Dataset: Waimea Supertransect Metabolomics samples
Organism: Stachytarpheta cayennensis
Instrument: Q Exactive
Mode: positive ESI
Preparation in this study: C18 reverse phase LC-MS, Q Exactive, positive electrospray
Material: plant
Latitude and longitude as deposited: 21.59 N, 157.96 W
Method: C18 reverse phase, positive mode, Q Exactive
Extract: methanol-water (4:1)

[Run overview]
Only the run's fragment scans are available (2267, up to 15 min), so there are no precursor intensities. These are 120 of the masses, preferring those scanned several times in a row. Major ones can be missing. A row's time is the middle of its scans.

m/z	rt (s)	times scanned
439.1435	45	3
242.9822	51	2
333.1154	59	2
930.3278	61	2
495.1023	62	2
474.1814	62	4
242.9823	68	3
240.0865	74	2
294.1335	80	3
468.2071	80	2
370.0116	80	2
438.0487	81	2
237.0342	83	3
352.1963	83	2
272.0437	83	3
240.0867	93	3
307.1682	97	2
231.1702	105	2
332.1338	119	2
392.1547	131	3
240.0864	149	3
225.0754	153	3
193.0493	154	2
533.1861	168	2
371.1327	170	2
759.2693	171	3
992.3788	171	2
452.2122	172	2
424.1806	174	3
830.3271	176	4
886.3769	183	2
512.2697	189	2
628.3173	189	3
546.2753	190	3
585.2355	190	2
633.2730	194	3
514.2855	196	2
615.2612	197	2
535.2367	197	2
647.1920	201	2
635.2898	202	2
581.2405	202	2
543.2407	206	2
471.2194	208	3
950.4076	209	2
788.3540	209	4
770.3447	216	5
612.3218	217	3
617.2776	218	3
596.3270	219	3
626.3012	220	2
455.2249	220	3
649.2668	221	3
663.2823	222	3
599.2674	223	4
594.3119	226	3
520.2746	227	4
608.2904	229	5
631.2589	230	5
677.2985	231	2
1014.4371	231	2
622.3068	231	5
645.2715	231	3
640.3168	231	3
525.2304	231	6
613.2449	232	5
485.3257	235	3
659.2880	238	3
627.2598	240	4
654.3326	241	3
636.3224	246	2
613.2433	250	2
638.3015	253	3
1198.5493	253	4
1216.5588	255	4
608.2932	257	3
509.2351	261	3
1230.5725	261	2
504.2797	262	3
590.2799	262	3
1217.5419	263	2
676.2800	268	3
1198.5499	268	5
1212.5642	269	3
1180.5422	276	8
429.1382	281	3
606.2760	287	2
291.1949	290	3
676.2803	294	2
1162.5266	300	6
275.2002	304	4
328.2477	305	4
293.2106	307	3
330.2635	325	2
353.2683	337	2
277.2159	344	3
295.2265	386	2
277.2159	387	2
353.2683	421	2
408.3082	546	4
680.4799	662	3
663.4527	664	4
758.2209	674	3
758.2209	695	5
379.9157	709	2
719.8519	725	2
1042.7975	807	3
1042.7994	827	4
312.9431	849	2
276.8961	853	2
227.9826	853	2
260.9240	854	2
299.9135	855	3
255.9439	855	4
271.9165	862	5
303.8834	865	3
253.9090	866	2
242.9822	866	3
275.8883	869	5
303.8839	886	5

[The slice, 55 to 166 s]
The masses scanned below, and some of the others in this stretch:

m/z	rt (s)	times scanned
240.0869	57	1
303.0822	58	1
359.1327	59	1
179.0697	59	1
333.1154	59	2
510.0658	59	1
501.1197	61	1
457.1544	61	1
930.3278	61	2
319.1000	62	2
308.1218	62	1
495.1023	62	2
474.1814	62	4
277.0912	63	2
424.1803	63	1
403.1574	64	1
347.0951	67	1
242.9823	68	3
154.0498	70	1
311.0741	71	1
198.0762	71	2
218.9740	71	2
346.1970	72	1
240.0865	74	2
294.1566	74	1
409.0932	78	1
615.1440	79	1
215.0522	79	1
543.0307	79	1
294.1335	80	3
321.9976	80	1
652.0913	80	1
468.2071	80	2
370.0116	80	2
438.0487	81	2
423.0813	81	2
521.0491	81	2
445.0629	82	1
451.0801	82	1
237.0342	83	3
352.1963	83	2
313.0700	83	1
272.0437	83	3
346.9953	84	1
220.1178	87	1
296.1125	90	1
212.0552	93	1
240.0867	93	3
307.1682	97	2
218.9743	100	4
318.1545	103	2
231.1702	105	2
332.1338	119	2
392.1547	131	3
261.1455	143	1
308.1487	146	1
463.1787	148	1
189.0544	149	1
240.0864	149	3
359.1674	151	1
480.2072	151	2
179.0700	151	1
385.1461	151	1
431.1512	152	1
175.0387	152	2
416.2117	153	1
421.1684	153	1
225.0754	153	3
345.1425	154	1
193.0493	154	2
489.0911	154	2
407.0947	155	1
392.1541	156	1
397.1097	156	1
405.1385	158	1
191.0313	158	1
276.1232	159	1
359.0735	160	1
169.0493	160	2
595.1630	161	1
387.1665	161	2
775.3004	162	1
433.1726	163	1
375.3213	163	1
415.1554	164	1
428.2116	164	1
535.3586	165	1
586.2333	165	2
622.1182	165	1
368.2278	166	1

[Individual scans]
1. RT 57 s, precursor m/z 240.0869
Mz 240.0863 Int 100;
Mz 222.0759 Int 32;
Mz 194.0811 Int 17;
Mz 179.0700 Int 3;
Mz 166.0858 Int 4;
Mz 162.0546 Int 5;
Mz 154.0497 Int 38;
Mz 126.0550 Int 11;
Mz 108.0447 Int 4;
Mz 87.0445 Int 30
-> C11H14NO5+; most likely C11H13NO5 as [M+H]+. No structure assigned.
Annotated peaks: 87.0445 C4H7O2+; 108.0447 C6H6NO+; 126.0550 C6H8NO2+; 154.0497 C7H8NO3+ loss of C4H6O2; 162.0546 C9H8NO2+ loss of C2H6O3; 166.0858 C9H12NO2+ loss of C2H2O3; 179.0700 C10H11O3+ loss of CH3NO2; 194.0811 C10H12NO3+ loss of CH2O2; 222.0759 C11H12NO4+ loss of H2O; 240.0863 C11H14NO5+ (precursor)

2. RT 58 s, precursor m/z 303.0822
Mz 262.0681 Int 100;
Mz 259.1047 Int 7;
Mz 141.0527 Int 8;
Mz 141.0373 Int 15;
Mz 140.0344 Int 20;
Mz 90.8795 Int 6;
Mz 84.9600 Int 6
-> By mass alone: 140.0344 C6H6NO3+. Candidate ion formulas, none certain: C11H15N2O8+, score 0.25.

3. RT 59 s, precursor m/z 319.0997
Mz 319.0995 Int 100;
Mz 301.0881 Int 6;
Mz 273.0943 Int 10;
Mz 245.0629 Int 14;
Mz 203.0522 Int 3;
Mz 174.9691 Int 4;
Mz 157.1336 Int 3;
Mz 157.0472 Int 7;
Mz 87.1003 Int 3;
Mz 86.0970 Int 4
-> Losses from the precursor: CH2O2 to 273.0943, C6H10O5 to 157.0472. By mass alone: 86.0970 C5H12N+.

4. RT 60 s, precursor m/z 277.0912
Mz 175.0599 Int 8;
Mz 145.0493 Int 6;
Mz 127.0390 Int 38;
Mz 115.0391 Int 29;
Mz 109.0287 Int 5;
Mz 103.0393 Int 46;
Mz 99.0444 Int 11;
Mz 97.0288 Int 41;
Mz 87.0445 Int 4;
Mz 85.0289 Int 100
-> Ion formula probably C11H17O8+.
Annotated peaks: 85.0289 C4H5O2+; 97.0288 C5H5O2+; 99.0444 C5H7O2+; 103.0393 C4H7O3+; 109.0287 C6H5O2+; 115.0391 C5H7O3+; 127.0390 C6H7O3+; 145.0493 C6H9O4+; 175.0599 C7H11O5+

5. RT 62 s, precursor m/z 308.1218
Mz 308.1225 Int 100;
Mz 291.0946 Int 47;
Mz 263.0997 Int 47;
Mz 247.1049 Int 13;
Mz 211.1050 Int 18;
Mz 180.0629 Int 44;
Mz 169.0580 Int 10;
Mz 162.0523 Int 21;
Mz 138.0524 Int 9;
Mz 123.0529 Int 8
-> C12H19N3NaO5+; most likely C12H19N3O5 as [M+Na]+. No structure assigned. Class: Carboxylic acids and derivatives.
Annotated peaks: 123.0529 C4H8N2NaO+; 138.0524 C5H9NNaO2+; 162.0523 C7H9NNaO2+; 169.0580 C5H10N2NaO3+; 180.0629 C7H11NNaO3+; 211.1050 C8H16N2NaO3+ loss of C4H3NO2; 247.1049 C11H16N2NaO3+ loss of CH3NO2; 263.0997 C11H16N2NaO4+ loss of CH3NO; 291.0946 C12H16N2NaO5+ loss of NH3; 308.1225 C12H19N3NaO5+ (precursor)
Structure candidates for C12H19N3O5 [M+Na]+, most likely first: CC(=O)N1CCCC1C(=O)NC(CCC(N)=O)C(=O)O (in silico): 0.20; something else: 0.80

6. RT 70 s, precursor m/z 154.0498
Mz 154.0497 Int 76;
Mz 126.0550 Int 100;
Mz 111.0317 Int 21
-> C7H8NO3+; most likely C7H7NO3 as [M+H]+. No structure assigned.
Annotated peaks: 111.0317 C5H5NO2+•; 126.0550 C6H8NO2+ loss of CO; 154.0497 C7H8NO3+ (precursor)
Structure candidates for C7H7NO3 [M+H]+, most likely first: 2-amino-5-methoxycyclohexa-2,5-diene-1,4-dione, COC1=CC(=O)C(N)=CC1=O: 0.09; 2-amino-6-methoxycyclohexa-2,5-diene-1,4-dione, COC1=CC(=O)C=C(N)C1=O: 0.09; 4-amino-5-methoxycyclohexa-3,5-diene-1,2-dione, COC1=CC(=O)C(=O)C=C1N: 0.06; something else: 0.76

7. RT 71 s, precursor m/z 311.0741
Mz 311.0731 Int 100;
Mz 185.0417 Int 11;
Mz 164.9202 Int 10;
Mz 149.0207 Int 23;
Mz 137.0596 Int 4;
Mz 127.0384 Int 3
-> C12H16NaO8+; most likely C12H16O8 as [M+Na]+. No structure assigned.
Annotated peaks: 127.0384 C6H7O3+; 137.0596 C8H9O2+; 149.0207 C6H6NaO3+; 185.0417 C6H10NaO5+; 311.0731 C12H16NaO8+ (precursor)

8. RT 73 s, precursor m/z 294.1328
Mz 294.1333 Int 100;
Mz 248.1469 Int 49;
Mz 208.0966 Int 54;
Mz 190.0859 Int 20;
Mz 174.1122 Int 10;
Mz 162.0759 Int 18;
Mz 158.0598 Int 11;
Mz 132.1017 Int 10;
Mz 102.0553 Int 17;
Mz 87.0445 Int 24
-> Ion formula probably C15H20NO5+. This scan alone may not settle the call.
Annotated peaks: 87.0445 C4H7O2+; 102.0553 C4H8NO2+; 132.1017 C6H14NO2+; 158.0598 C10H8NO+; 162.0759 C6H12NO4+; 174.1122 C8H16NO3+; 190.0859 C11H12NO2+; 208.0966 C11H14NO3+ loss of C4H6O2; 294.1333 C15H20NO5+ (precursor)

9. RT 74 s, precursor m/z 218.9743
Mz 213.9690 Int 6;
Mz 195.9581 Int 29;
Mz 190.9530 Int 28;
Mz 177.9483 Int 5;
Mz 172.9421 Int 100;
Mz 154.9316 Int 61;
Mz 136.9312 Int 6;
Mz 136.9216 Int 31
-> Likely inorganic or metal-containing ion.

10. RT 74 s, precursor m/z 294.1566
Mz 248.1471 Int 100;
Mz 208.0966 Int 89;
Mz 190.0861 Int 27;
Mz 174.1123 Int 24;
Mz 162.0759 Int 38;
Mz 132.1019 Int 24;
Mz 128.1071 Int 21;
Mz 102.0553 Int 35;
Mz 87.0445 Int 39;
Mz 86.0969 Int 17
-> By mass alone: 174.1123 C8H16NO3+, 132.1019 C6H14NO2+, 128.1071 C7H14NO+, 102.0553 C4H8NO2+, 87.0445 C4H7O2+, 86.0969 C5H12N+.

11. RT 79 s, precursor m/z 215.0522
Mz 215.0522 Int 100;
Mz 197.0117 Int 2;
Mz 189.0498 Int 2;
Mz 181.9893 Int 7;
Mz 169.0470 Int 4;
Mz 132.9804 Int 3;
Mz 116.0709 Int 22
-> Losses from the precursor: CH2O2 to 169.0470.

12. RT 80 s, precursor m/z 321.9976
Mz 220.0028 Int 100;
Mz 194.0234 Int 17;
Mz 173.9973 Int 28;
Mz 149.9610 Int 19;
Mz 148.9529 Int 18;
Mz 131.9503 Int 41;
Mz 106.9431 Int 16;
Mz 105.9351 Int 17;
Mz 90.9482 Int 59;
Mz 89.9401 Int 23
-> Probably not a sample metabolite as such: iron adduct ion, FeC9H14O9+.

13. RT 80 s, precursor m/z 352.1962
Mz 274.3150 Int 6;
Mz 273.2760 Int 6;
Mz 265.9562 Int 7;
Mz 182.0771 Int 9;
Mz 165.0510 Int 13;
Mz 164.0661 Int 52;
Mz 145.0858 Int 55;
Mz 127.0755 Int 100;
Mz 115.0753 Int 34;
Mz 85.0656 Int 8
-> By mass alone: 145.0858 C7H13O3+, 127.0755 C7H11O2+, 115.0753 C6H11O2+.

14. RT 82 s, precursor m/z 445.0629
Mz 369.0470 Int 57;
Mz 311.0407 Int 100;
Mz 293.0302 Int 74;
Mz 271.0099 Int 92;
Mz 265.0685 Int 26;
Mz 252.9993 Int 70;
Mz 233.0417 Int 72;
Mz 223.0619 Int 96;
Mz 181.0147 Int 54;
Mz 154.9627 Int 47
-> No confident match or formula.

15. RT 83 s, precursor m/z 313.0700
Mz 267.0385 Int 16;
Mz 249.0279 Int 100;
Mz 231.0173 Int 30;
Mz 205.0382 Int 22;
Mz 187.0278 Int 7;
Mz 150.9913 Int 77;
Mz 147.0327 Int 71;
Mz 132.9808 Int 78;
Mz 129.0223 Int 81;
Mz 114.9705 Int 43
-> Probably not a sample metabolite as such: calcium adduct ion, CaC11H17N2O6+.

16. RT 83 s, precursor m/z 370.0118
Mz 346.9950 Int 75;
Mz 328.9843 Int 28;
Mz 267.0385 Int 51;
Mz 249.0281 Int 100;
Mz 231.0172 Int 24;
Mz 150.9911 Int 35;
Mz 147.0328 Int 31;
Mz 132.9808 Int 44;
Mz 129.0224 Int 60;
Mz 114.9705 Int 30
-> Probably not a sample metabolite as such: calcium adduct ion, CaC9H16NO10S+.

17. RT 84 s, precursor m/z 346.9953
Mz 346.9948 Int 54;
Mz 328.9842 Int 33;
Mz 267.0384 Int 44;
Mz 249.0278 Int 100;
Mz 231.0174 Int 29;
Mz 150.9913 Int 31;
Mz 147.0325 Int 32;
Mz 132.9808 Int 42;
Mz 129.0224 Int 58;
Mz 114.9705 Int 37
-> Probably not a sample metabolite as such: calcium adduct ion, CaC7H15O11S+.

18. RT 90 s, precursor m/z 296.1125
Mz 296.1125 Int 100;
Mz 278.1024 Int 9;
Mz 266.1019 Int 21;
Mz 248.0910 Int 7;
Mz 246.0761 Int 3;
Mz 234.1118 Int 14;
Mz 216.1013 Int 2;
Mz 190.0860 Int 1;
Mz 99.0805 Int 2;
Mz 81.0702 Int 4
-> C14H18NO6+; most likely C14H17NO6 as [M+H]+. No structure assigned.
Annotated peaks: 81.0702 C6H9+; 99.0805 C6H11O+; 190.0860 C11H12NO2+; 216.1013 C13H14NO2+ loss of CH4O4; 234.1118 C13H16NO3+ loss of CH2O3; 246.0761 C13H12NO4+; 248.0910 C13H14NO4+ loss of CH4O2; 266.1019 C13H16NO5+ loss of CH2O; 278.1024 C14H16NO5+ loss of H2O; 296.1125 C14H18NO6+ (precursor)

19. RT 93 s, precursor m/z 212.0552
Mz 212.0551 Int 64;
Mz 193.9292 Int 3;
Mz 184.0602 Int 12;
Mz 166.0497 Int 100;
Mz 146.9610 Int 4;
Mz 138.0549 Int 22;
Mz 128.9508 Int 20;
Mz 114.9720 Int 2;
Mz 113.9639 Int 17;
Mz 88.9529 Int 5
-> Ion formula probably C9H10NO5+. The call may need more than this one scan.
Annotated peaks: 138.0549 C7H8NO2+ loss of C2H2O3; 166.0497 C8H8NO3+ loss of CH2O2; 184.0602 C8H10NO4+ loss of CO; 212.0551 C9H10NO5+ (precursor)
Structure candidates, most likely first: Betalamic acid, O=CC=C1C=C(C(=O)O)NC(C(=O)O)C1 as [M+H]+: 0.29; O=C(O)C(=O)C=CC1=CNC(C(=O)O)C1 as [M+H]+: 0.15; 5-(L-alanin-3-yl)-2-hydroxy-cis,cis-muconate 6-semialdehyde, NC(CC(C=O)=CC=C(O)C(=O)O)C(=O)O as [M+H-H2O]+: 0.05; something else: 0.51

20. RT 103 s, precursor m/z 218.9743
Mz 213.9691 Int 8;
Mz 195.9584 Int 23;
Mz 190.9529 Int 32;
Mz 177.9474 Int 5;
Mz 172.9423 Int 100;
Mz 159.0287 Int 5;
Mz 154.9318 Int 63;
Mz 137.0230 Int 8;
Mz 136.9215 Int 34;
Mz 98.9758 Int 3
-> Likely inorganic or metal-containing ion.

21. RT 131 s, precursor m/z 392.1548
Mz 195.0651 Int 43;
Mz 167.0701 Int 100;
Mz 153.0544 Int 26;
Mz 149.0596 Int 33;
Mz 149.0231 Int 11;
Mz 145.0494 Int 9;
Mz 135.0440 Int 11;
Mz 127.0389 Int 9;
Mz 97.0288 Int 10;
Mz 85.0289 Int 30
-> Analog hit: a known compound | COc1c(CCC(=O)O)cccc1OC1OC(CO)C(O)C(O)C1O | [M+NH4]+ | delta +15.9949 | +O. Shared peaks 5, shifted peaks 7. Formula C16H22O10, [M+NH4]+. Treat the relationship as a lead only.
Annotated peaks: 85.0289 C4H5O2+; 97.0288 C5H5O2+; 127.0389 C6H7O3+; 135.0440 C8H7O2+; 145.0494 C6H9O4+; 149.0596 C9H9O2+; 153.0544 C8H9O3+; 167.0701 C9H11O3+; 195.0651 C10H11O4+

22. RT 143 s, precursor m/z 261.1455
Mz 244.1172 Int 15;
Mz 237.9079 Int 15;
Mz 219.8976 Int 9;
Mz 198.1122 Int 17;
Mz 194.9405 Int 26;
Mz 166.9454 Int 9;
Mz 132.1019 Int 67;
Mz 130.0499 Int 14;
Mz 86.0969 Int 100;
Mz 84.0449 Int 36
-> By mass alone: 132.1019 C6H14NO2+, 130.0499 C5H8NO3+, 86.0969 C5H12N+, 84.0449 C4H6NO+.

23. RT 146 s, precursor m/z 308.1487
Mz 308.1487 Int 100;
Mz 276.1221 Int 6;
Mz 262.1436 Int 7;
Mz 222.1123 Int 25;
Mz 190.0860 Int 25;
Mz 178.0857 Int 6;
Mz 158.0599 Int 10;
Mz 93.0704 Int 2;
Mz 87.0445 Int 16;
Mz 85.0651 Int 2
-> Composition C16H22NO5+; not identified further.
Annotated peaks: 85.0651 C5H9O+; 87.0445 C4H7O2+; 93.0704 C7H9+; 158.0599 C10H8NO+; 178.0857 C10H12NO2+; 190.0860 C11H12NO2+; 222.1123 C12H16NO3+ loss of C4H6O2; 262.1436 C15H20NO3+ loss of CH2O2; 308.1487 C16H22NO5+ (precursor)

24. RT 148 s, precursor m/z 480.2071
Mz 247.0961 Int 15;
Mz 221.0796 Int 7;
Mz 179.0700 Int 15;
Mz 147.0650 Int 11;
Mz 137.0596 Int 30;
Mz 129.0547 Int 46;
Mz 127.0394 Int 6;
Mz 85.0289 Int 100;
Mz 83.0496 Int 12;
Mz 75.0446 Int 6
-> Formula C20H30O12, ion [M+NH4]+. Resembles Verbasoside (OC1C(C)OC(OC2C(O)C(CO)OC(OCCc3ccc(O)c(O)c3)C2O)C(O)C1O) but not peak for peak; possibly an isomer.
Annotated peaks: 75.0446 C3H7O2+; 83.0496 C5H7O+; 85.0289 C4H5O2+; 127.0394 C6H7O3+; 129.0547 C6H9O3+; 137.0596 C8H9O2+; 147.0650 C6H11O4+; 179.0700 C10H11O3+; 247.0961 C14H15O4+

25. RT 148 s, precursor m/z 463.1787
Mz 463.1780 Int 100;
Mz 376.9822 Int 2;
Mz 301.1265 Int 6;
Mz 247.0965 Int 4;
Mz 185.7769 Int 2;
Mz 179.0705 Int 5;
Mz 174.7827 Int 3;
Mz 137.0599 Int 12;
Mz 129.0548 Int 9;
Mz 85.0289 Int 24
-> Losses from the precursor: C6H10O5 to 301.1265. By mass alone: 137.0599 C8H9O2+, 129.0548 C6H9O3+, 85.0289 C4H5O2+. Candidate ion formulas, none certain: C18H32NaO12+, score 0.38; C24H31O7S+, score 0.09. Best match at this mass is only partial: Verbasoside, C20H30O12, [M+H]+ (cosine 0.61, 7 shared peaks).

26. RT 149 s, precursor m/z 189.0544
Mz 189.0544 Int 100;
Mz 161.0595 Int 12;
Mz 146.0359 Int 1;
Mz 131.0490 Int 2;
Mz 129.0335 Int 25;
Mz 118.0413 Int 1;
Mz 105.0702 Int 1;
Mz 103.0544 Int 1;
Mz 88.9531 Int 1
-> Level 3: related to the [M+H-H2O]+ ion of Sinapyl alcohol, COc1cc(C=CCO)cc(OC)c1O, with -H4 (-4.0313 Da). (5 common, 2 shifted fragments) That gives C11H9O3+. Treat the relationship as a lead only.
Annotated peaks: 103.0544 C8H7+ loss of C3H2O3; 105.0702 C8H9+ loss of C3O3; 129.0335 C9H5O+ loss of C2H4O2; 131.0490 C9H7O+ loss of C2H2O2; 161.0595 C10H9O2+ loss of CO; 189.0544 C11H9O3+ (precursor)

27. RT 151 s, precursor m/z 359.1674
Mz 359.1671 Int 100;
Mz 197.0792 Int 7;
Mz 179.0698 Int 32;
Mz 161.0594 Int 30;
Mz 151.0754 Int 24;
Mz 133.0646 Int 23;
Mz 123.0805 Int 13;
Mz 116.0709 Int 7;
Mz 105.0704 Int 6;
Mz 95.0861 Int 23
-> By mass alone: 151.0754 C9H11O2+, 133.0646 C9H9O+, 123.0805 C8H11O+, 116.0709 C5H10NO2+, 105.0704 C8H9+, 95.0861 C7H11+.

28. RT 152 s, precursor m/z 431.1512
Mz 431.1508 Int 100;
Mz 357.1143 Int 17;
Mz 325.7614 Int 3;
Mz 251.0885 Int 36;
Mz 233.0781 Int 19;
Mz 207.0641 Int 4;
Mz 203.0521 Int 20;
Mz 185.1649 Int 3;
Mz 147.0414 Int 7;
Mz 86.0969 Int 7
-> Losses from the precursor: C6H12O6 to 251.0885. By mass alone: 86.0969 C5H12N+.

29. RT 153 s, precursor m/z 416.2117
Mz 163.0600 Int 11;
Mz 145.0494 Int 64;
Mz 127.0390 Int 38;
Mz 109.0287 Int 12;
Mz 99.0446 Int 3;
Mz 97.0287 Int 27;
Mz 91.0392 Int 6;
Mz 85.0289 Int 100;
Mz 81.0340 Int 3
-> [M+NH4]+ of C16H30O11; a weak lead is CCCCOC1OC(CO)C(OC2OC(CO)C(O)C(O)C2O)C(O)C1O or something close to it.
Annotated peaks: 85.0289 C4H5O2+; 91.0392 C3H7O3+; 97.0287 C5H5O2+; 109.0287 C6H5O2+; 127.0390 C6H7O3+; 145.0494 C6H9O4+; 163.0600 C6H11O5+
Structure candidates for C16H30O11 [M+NH4]+, most likely first: CCCCOC1OC(CO)C(OC2OC(CO)C(O)C(O)C2O)C(O)C1O: 0.34; something else: 0.66

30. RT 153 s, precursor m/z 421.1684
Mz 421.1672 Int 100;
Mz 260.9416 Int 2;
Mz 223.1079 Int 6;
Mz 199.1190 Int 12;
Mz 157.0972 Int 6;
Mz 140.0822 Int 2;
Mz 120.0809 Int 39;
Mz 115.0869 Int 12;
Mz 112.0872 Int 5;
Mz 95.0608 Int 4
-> Elutes with scan 29, and together they fit one molecule, C16H30O11, as [M+NH4]+ there and [M+Na]+ here. From this scan alone: By mass alone: 157.0972 C7H13N2O2+, 140.0822 C6H10N3O+, 120.0809 C8H10N+, 115.0869 C5H11N2O+, 112.0872 C5H10N3+, 95.0608 C5H7N2+.

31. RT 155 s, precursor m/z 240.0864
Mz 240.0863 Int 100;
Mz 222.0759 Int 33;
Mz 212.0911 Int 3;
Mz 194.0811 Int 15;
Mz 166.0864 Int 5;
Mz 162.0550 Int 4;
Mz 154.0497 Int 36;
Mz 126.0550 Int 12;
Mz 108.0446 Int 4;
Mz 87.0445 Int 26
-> C11H14NO5+; most likely C11H13NO5 as [M+H]+. No structure assigned.
Annotated peaks: 87.0445 C4H7O2+; 108.0446 C6H6NO+; 126.0550 C6H8NO2+; 154.0497 C7H8NO3+ loss of C4H6O2; 162.0550 C9H8NO2+ loss of C2H6O3; 166.0864 C9H12NO2+ loss of C2H2O3; 194.0811 C10H12NO3+ loss of CH2O2; 212.0911 C10H14NO4+ loss of CO; 222.0759 C11H12NO4+ loss of H2O; 240.0863 C11H14NO5+ (precursor)

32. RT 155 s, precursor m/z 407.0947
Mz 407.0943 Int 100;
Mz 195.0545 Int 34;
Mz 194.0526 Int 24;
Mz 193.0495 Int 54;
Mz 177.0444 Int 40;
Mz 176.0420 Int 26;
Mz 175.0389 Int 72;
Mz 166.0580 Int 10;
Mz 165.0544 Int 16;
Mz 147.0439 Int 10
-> C17H20NaO10+; most likely C17H20O10 as [M+Na]+. No structure assigned. This ion alone may not settle the call.
Annotated peaks: 147.0439 C9H7O2+; 165.0544 C9H9O3+; 175.0389 C10H7O3+; 193.0495 C10H9O4+; 407.0943 C17H20NaO10+ (precursor)

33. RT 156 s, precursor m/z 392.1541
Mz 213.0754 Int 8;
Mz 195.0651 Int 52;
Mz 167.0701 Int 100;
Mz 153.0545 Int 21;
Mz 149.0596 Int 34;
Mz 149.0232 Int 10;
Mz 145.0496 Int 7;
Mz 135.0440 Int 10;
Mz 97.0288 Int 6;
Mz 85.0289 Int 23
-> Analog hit: a known compound | COc1c(CCC(=O)O)cccc1OC1OC(CO)C(O)C(O)C1O | [M+NH4]+ | delta +15.9949 | +O. 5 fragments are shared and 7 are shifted. That gives C16H22O10 ([M+NH4]+). Treat the relationship as a lead only.
Annotated peaks: 85.0289 C4H5O2+; 97.0288 C5H5O2+; 135.0440 C8H7O2+; 145.0496 C6H9O4+; 149.0596 C9H9O2+; 153.0545 C8H9O3+; 167.0701 C9H11O3+; 195.0651 C10H11O4+; 213.0754 C10H13O5+

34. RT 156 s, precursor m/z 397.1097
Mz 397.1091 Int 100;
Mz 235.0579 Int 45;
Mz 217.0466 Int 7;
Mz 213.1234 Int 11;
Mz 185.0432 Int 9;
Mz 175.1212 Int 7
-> Comes out with scan 33, and together they fit one molecule, C16H22O10, as [M+NH4]+ there and [M+Na]+ here. That would make the ion C16H22NaO10+.
Annotated peaks: 185.0432 C6H10NaO5+; 217.0466 C10H10NaO4+; 235.0579 C10H12NaO5+; 397.1091 C16H22NaO10+ (precursor)
Structure candidates for C16H22O10 [M+Na]+, most likely first: Geniposidic acid, O=C(O)C1=COC(OC2OC(CO)C(O)C(O)C2O)C2C(CO)=CCC12: 0.34; Secologanic acid, C=CC1C(OC2OC(CO)C(O)C(O)C2O)OC=C2C(=O)OC(O)CC21: 0.03; something else: 0.63

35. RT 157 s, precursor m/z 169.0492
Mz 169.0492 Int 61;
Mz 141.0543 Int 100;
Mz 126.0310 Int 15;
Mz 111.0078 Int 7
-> [M+H]+ of C8H8O4; best candidate, uncertain: 2,6-Dimethoxyquinone, COC1=CC(=O)C=C(OC)C1=O.
Annotated peaks: 111.0078 C5H3O3+ loss of C3H6O; 126.0310 C6H6O3+•; 141.0543 C7H9O3+ loss of CO; 169.0492 C8H9O4+ (precursor)
Structure candidates for C8H8O4 [M+H]+, most likely first: 2,6-Dimethoxyquinone, COC1=CC(=O)C=C(OC)C1=O: 0.64; 3-methoxy-6-methylcyclohex-5-ene-1,2,4-trione, COC1C(=O)C=C(C)C(=O)C1=O: 0.05; something else: 0.31

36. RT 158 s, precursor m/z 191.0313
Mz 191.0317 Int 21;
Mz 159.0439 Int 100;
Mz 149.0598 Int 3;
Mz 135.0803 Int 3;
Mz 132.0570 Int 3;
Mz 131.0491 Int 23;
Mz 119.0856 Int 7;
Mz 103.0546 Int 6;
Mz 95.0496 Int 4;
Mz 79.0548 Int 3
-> Comes out with scan 35, and together they fit one molecule, C8H8O4, as [M+H]+ there and [M+Na]+ here. The ion is then C8H8NaO4+.

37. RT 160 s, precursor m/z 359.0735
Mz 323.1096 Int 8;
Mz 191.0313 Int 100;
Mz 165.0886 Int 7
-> Comes out with scan 35, and the two masses fit one molecule, C8H8O4, as [M+H]+ there and [2M+Na]+ here. [2M+Na]+ of C8H8O4; best candidate, uncertain: 2,6-Dimethoxyquinone, COC1=CC(=O)C=C(OC)C1=O. This ion alone may not settle the call.
Annotated peaks: 191.0313 C8H8NaO4+

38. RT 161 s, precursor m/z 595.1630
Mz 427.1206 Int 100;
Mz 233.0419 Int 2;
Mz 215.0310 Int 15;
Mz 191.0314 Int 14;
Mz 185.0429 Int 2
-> C25H32NaO15+; most likely C25H32O15 as [M+Na]+. No structure assigned.
Annotated peaks: 191.0314 C8H8NaO4+; 215.0310 C10H8NaO4+; 427.1206 C17H24NaO11+

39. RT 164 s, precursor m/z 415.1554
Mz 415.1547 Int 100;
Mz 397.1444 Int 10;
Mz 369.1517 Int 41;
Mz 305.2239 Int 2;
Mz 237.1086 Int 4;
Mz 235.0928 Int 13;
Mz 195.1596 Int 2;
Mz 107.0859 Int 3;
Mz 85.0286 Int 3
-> Losses from the precursor: CH2O2 to 369.1517, C6H12O6 to 235.0928. By mass alone: 107.0859 C8H11+, 85.0286 C4H5O2+.

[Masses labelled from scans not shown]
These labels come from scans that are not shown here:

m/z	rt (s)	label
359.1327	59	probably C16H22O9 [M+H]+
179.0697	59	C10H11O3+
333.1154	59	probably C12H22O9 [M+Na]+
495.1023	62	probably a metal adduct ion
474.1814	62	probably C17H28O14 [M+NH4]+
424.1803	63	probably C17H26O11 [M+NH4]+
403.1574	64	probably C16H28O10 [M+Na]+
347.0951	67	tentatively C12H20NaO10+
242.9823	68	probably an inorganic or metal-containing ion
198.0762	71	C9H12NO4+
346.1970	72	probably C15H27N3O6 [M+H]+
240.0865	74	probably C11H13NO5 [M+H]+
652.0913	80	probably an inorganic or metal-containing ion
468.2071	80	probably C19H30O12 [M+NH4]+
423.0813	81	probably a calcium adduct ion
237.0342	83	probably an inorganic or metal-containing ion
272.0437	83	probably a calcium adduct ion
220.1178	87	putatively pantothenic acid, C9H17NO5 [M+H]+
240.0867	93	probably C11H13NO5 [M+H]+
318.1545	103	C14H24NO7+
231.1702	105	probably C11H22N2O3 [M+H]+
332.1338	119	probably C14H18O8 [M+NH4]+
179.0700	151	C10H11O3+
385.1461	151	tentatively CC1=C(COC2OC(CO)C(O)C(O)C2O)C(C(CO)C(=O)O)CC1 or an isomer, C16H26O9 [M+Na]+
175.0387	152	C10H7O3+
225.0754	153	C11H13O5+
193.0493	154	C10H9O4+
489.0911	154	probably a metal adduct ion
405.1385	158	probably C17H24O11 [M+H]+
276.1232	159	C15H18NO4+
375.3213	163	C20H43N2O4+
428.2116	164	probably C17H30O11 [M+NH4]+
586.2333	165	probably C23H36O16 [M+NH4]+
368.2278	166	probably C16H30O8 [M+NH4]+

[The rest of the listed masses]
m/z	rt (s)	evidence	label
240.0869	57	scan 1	probably C11H13NO5 [M+H]+
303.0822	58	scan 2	not assigned
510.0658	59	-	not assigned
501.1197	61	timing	probably [M+2Na-H]+ of the molecule that gives 474.1814 (C17H28O14)
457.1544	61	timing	probably [M+H]+ of the molecule that gives 474.1814 (C17H28O14)
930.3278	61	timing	probably [2M+NH4]+ of the molecule that gives 474.1814 (C17H28O14)
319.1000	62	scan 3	not assigned
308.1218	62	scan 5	probably C12H19N3O5 [M+Na]+
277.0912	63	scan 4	tentatively C11H17O8+
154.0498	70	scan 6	probably C7H7NO3 [M+H]+
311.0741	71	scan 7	probably C12H16O8 [M+Na]+
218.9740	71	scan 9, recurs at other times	probably an inorganic or metal-containing ion (perhaps background, or a peak's tail)
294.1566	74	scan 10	not assigned
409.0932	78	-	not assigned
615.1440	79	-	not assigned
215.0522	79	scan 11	not assigned
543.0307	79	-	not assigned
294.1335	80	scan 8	tentatively C15H20NO5+
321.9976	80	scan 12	probably an iron adduct ion
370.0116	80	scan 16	probably a calcium adduct ion
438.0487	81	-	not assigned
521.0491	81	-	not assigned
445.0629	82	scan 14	not assigned
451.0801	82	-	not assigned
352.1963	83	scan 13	not assigned
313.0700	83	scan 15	probably a calcium adduct ion
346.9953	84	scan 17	probably a calcium adduct ion
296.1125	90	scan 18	probably C14H17NO6 [M+H]+
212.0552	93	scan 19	tentatively C9H10NO5+
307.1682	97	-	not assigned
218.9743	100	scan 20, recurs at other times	probably an inorganic or metal-containing ion (perhaps background, or a peak's tail)
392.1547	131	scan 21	probably C16H22O10 [M+NH4]+
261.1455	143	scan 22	not assigned
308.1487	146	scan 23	C16H22NO5+
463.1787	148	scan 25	not assigned
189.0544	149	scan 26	C11H9O3+
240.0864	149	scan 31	probably C11H13NO5 [M+H]+
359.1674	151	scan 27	not assigned
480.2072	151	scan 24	tentatively Verbasoside or an isomer, C20H30O12 [M+NH4]+
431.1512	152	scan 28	not assigned
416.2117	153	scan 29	tentatively CCCCOC1OC(CO)C(OC2OC(CO)C(O)C(O)C2O)C(O)C1O or an isomer, C16H30O11 [M+NH4]+
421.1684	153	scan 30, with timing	probably [M+Na]+ of the molecule that gives 416.2117 (tentatively CCCCOC1OC(CO)C(OC2OC(CO)C(O)C(O)C2O)C(O)C1O or an isomer)
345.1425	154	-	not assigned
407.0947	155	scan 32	probably C17H20O10 [M+Na]+
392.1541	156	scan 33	probably C16H22O10 [M+NH4]+
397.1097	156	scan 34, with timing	probably [M+Na]+ of the molecule that gives 392.1541 (C16H22O10)
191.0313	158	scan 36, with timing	probably [M+Na]+ of the molecule that gives 169.0493 (tentatively 2,6-Dimethoxyquinone)
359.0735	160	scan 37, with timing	probably [2M+Na]+ of the molecule that gives 169.0493 (tentatively 2,6-Dimethoxyquinone)
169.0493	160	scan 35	tentatively 2,6-Dimethoxyquinone, C8H8O4 [M+H]+
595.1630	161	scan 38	probably C25H32O15 [M+Na]+
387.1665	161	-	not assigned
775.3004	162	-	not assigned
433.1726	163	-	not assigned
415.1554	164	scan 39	not assigned
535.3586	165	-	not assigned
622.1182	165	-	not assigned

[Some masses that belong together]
- At 62 s, 4 masses probably come from one molecule, C17H28O14: 474.1814 [M+NH4]+, 457.1544 [M+H]+, 501.1197 [M+2Na-H]+ and 930.3278 [2M+NH4]+.
- At 153 s, 2 masses probably come from one molecule, tentatively CCCCOC1OC(CO)C(OC2OC(CO)C(O)C(O)C2O)C(O)C1O or an isomer (C16H30O11): 416.2117 [M+NH4]+ and 421.1684 [M+Na]+.
- At 156 s, 2 masses probably come from one molecule, C16H22O10: 392.1541 [M+NH4]+ and 397.1097 [M+Na]+.
- At 160 s, 3 masses probably come from one molecule, tentatively 2,6-Dimethoxyquinone (C8H8O4): 169.0493 [M+H]+, 191.0313 [M+Na]+ and 359.0735 [2M+Na]+.